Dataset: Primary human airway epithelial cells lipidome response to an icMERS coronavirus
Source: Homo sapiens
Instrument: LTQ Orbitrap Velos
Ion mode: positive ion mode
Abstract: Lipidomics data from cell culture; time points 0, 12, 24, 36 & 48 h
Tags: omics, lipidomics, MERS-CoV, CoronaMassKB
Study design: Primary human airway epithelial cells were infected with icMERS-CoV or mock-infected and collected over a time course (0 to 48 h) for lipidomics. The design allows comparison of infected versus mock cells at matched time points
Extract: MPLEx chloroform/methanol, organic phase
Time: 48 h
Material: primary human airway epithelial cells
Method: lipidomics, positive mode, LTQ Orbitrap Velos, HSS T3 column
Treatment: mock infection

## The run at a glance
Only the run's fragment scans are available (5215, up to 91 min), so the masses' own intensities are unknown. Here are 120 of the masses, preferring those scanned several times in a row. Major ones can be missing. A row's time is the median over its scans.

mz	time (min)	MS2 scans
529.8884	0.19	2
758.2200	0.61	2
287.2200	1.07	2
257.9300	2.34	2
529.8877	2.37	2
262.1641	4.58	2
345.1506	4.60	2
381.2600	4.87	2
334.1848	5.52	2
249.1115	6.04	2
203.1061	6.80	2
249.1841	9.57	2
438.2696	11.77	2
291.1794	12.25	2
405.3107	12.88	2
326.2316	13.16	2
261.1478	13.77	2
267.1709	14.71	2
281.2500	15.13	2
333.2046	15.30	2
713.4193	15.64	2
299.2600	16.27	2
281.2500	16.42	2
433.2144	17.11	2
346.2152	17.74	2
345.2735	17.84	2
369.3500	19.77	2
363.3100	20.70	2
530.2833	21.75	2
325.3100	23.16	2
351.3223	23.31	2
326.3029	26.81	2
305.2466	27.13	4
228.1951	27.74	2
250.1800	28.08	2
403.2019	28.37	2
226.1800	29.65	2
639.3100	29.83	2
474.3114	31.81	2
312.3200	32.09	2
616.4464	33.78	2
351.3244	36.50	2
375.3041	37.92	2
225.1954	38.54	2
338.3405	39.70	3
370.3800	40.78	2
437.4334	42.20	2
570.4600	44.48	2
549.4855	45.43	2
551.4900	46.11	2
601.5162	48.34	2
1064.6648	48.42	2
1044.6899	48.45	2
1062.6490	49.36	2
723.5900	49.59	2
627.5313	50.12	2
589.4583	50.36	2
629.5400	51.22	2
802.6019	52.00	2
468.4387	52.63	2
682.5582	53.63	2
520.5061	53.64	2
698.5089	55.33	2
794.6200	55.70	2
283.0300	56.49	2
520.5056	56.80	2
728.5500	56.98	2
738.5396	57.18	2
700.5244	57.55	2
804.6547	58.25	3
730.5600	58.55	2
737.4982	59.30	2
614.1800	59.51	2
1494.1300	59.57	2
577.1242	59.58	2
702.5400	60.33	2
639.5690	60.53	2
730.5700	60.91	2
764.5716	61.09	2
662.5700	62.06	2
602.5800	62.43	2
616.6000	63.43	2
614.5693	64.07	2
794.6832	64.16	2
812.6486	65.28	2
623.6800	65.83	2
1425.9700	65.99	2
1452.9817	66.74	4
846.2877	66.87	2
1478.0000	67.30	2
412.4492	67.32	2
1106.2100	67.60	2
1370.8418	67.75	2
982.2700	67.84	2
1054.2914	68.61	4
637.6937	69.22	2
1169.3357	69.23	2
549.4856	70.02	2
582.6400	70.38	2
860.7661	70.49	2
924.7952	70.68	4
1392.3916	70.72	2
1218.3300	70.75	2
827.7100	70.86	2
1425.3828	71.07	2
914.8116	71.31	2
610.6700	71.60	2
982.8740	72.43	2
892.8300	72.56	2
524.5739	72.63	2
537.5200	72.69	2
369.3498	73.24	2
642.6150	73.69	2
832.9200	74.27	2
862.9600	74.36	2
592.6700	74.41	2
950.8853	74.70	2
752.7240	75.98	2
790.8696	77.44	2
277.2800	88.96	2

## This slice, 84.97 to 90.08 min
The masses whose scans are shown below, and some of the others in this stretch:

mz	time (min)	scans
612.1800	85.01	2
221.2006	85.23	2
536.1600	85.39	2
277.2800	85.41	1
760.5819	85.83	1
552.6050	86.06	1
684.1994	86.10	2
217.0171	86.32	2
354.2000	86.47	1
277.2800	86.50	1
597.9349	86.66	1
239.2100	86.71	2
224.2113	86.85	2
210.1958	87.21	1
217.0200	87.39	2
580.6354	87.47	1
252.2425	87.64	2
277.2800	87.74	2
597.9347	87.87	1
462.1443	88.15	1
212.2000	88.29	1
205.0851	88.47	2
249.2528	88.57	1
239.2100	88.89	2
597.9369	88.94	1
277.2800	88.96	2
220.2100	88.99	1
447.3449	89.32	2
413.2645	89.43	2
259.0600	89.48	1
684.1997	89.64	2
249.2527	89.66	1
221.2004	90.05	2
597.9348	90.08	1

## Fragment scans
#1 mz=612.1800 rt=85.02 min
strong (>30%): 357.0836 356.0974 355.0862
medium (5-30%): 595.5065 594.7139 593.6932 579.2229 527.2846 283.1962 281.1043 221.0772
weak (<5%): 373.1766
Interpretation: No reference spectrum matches. Candidate ion formulas, none certain: C29H30N3O12+, score 0.10.

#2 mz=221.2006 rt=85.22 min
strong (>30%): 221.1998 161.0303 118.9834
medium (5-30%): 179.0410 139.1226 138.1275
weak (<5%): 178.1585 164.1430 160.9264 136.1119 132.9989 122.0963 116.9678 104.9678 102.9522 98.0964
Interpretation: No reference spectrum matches. Formula: undetermined. Small ions: 164.1430 C11H18N+, 139.1226 C8H15N2+, 138.1275 C9H16N+, 122.0963 C8H12N+.

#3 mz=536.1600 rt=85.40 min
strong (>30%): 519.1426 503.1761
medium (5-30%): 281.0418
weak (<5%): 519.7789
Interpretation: Reads as siloxane background ion. This scan alone may not settle the call.

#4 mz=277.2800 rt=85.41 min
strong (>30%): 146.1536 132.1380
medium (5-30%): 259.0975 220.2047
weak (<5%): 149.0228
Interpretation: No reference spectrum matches. Formula: undetermined.

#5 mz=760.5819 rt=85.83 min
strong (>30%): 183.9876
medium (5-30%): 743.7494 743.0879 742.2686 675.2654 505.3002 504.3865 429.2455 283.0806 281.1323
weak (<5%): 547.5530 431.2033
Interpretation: Composition C42H83NO8P+; not identified further.

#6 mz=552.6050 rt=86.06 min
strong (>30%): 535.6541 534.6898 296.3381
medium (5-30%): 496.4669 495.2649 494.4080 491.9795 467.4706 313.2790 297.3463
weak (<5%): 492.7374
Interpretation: Reads as inorganic or metal-containing ion. This scan alone may not settle the call.

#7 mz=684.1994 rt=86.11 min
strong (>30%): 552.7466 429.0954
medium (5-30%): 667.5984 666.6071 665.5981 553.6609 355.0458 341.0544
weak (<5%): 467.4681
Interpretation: Reads as siloxane background ion. This scan alone may not settle the call.

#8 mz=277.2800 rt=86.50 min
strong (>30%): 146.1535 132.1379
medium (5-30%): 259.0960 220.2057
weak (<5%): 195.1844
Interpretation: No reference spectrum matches. Formula: undetermined.

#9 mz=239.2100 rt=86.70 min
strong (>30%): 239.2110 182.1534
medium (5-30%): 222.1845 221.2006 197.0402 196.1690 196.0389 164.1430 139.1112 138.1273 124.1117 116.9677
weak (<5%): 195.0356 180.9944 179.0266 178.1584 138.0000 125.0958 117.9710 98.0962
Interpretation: Likely formula C14H26N2O ([M+H]+, ion C14H27N2O+).
Peak formulas, by exact mass:
m/z 98.0962 C6H12N+ loss of C8H15NO
m/z 124.1117 C8H14N+ loss of C6H13NO
m/z 125.0958 C8H13O+ loss of C6H14N2
m/z 138.1273 C9H16N+ loss of C5H11NO
m/z 139.1112 C9H15O+ loss of C5H12N2
m/z 164.1430 C11H18N+ loss of C3H9NO
m/z 178.1584 C12H20N+ loss of C2H7NO
m/z 182.1534 C11H20NO+ loss of C3H7N
m/z 196.1690 C12H22NO+ loss of C2H5N
m/z 221.2006 C14H25N2+ loss of H2O
m/z 222.1845 C14H24NO+ loss of NH3
m/z 239.2110 C14H27N2O+ precursor

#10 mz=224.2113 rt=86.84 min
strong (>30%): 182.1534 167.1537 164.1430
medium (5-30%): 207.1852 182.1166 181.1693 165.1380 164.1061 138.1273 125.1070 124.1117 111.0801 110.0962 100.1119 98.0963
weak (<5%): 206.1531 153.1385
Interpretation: Likely formula C13H25N3 ([M+H]+, ion C13H26N3+).
Possible structures for C13H25N3 [M+H]+ (probability):
CC(C)C1N2CC3(C)CN1CC(C)(C2)C3N 11%
other 89%
Peak formulas, by exact mass:
m/z 98.0963 C6H12N+ loss of C7H14N2
m/z 100.1119 C6H14N+ loss of C7H12N2
m/z 110.0962 C7H12N+ loss of C6H14N2
m/z 124.1117 C8H14N+ loss of C5H12N2
m/z 125.1070 C7H13N2+ loss of C6H13N
m/z 138.1273 C9H16N+ loss of C4H10N2
m/z 153.1385 C9H17N2+ loss of C4H9N
m/z 164.1430 C11H18N+ loss of C2H8N2
m/z 165.1380 C10H17N2+ loss of C3H9N
m/z 167.1537 C10H19N2+ loss of C3H7N
m/z 181.1693 C11H21N2+ loss of C2H5N
m/z 207.1852 C13H23N2+ loss of NH3

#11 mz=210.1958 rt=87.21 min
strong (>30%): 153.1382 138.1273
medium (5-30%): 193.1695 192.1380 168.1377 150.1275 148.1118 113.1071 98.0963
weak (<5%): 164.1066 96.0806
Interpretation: Likely formula C12H23N3 ([M+H]+, ion C12H24N3+).
Peak formulas, by exact mass:
m/z 96.0806 C6H10N+ loss of C6H14N2
m/z 98.0963 C6H12N+ loss of C6H12N2
m/z 113.1071 C6H13N2+ loss of C6H11N
m/z 138.1273 C9H16N+ loss of C3H8N2
m/z 150.1275 C10H16N+ loss of C2H8N2
m/z 153.1382 C9H17N2+ loss of C3H7N
m/z 193.1695 C12H21N2+ loss of NH3

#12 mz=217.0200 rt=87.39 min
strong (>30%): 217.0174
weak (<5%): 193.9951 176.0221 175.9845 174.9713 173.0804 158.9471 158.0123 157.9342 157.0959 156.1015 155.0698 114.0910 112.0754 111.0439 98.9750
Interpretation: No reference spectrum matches. Formula: undetermined.

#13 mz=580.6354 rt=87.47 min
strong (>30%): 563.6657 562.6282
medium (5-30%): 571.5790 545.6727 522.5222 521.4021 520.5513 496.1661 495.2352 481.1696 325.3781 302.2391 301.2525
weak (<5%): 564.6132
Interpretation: Best ion formula, uncertain: C39H82NO+.

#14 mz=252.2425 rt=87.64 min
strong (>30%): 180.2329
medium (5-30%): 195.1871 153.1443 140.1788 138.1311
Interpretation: Composition C15H30N3+; not identified further. This scan alone may not settle the call. Some main peaks are unassigned, so the spectrum may be mixed.

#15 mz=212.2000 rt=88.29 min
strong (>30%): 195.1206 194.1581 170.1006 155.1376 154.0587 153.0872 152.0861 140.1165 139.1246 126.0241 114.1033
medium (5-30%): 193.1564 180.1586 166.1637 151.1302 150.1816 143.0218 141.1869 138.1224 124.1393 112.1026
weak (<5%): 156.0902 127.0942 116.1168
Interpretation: Best ion formula, uncertain: C13H26NO+. Some main peaks are unassigned, so the spectrum may be mixed.

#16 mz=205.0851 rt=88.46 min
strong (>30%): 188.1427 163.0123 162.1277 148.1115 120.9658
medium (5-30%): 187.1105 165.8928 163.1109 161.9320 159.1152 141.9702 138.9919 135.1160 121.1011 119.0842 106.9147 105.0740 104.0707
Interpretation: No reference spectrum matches. Formula: undetermined. Small ions: 121.1011 C9H13+.

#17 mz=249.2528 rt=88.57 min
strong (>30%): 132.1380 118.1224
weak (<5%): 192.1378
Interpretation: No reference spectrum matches. Formula: undetermined. Small ions: 132.1380 C7H18NO+, 118.1224 C6H16NO+.

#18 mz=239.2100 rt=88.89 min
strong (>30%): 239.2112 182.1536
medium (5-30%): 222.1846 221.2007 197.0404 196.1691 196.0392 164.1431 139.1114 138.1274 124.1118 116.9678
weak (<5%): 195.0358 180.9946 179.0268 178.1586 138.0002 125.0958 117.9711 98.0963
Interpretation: Likely formula C14H26N2O ([M+H]+, ion C14H27N2O+).
Peak formulas, by exact mass:
m/z 98.0963 C6H12N+ loss of C8H15NO
m/z 124.1118 C8H14N+ loss of C6H13NO
m/z 125.0958 C8H13O+ loss of C6H14N2
m/z 138.1274 C9H16N+ loss of C5H11NO
m/z 139.1114 C9H15O+ loss of C5H12N2
m/z 164.1431 C11H18N+ loss of C3H9NO
m/z 178.1586 C12H20N+ loss of C2H7NO
m/z 182.1536 C11H20NO+ loss of C3H7N
m/z 196.1691 C12H22NO+ loss of C2H5N
m/z 221.2007 C14H25N2+ loss of H2O
m/z 222.1846 C14H24NO+ loss of NH3
m/z 239.2112 C14H27N2O+ precursor

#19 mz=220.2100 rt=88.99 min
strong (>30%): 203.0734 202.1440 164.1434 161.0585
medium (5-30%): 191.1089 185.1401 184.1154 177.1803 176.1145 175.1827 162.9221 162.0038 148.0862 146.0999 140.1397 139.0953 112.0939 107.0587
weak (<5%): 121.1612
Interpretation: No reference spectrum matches. Formula: undetermined.

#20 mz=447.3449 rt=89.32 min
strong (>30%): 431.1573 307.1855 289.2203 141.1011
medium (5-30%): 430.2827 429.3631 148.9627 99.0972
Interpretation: Best ion formula, uncertain: C28H47O4+. Some main peaks are unassigned, so the spectrum may be mixed.

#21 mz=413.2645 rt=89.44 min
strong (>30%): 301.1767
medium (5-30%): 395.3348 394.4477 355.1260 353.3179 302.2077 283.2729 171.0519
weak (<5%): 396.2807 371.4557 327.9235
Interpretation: Best ion formula, uncertain: C24H38NaO4+. Likely class: Phenol esters.
Peak formulas, by exact mass:
m/z 301.1767 C17H26NaO3+ loss of C7H12O

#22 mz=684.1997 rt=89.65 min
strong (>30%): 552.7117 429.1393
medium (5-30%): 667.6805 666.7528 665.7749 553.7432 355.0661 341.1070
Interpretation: Reads as siloxane background ion. This scan alone may not settle the call.

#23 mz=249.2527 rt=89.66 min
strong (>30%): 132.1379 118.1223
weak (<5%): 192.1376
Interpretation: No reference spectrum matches. Formula: undetermined. Small ions: 132.1379 C7H18NO+, 118.1223 C6H16NO+.

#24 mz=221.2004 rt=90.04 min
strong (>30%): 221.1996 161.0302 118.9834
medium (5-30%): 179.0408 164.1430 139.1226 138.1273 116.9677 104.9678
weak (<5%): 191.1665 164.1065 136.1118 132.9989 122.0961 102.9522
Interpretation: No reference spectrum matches. Formula: undetermined. Small ions: 164.1430 C11H18N+, 139.1226 C8H15N2+, 138.1273 C9H16N+, 122.0961 C8H12N+.

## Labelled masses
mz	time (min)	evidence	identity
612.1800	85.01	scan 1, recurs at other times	unknown (perhaps background, or a peak's tail)
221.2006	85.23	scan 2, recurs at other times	unknown (perhaps background, or a peak's tail)
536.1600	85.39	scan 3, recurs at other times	probably a siloxane background ion (perhaps background, or a peak's tail)
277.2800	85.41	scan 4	unknown
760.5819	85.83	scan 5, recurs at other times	probably C42H83NO8P+ (perhaps background, or a peak's tail)
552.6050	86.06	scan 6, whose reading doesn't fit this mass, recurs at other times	unknown (perhaps background, or a peak's tail)
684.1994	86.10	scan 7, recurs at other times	probably a siloxane background ion (perhaps background, or a peak's tail)
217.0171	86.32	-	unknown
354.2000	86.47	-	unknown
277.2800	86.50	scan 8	unknown
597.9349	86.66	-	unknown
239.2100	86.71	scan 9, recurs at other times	probably C14H26N2O [M+H]+ (perhaps background, or a peak's tail)
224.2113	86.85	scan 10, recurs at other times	probably C13H25N3 [M+H]+ (perhaps background, or a peak's tail)
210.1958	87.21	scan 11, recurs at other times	probably C12H23N3 [M+H]+ (perhaps background, or a peak's tail)
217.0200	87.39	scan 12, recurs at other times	unknown (perhaps background, or a peak's tail)
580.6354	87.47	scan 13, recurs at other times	tentatively C39H82NO+ (perhaps background, or a peak's tail)
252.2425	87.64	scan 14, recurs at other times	probably C15H30N3+ (the spectrum may be mixed) (perhaps background, or a peak's tail)
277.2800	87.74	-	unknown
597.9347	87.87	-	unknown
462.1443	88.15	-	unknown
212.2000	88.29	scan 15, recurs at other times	tentatively C13H26NO+ (the spectrum may be mixed) (perhaps background, or a peak's tail)
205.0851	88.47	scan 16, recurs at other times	unknown (perhaps background, or a peak's tail)
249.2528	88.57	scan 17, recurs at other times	unknown (perhaps background, or a peak's tail)
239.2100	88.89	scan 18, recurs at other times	probably C14H26N2O [M+H]+ (perhaps background, or a peak's tail)
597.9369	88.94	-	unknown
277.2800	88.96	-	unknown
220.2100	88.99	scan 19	unknown
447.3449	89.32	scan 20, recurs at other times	tentatively C28H47O4+ (the spectrum may be mixed) (perhaps background, or a peak's tail)
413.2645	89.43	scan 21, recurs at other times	tentatively C24H38NaO4+ (perhaps background, or a peak's tail)
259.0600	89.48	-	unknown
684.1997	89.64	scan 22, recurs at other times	probably a siloxane background ion (perhaps background, or a peak's tail)
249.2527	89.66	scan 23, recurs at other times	unknown (perhaps background, or a peak's tail)
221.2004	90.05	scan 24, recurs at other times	unknown (perhaps background, or a peak's tail)
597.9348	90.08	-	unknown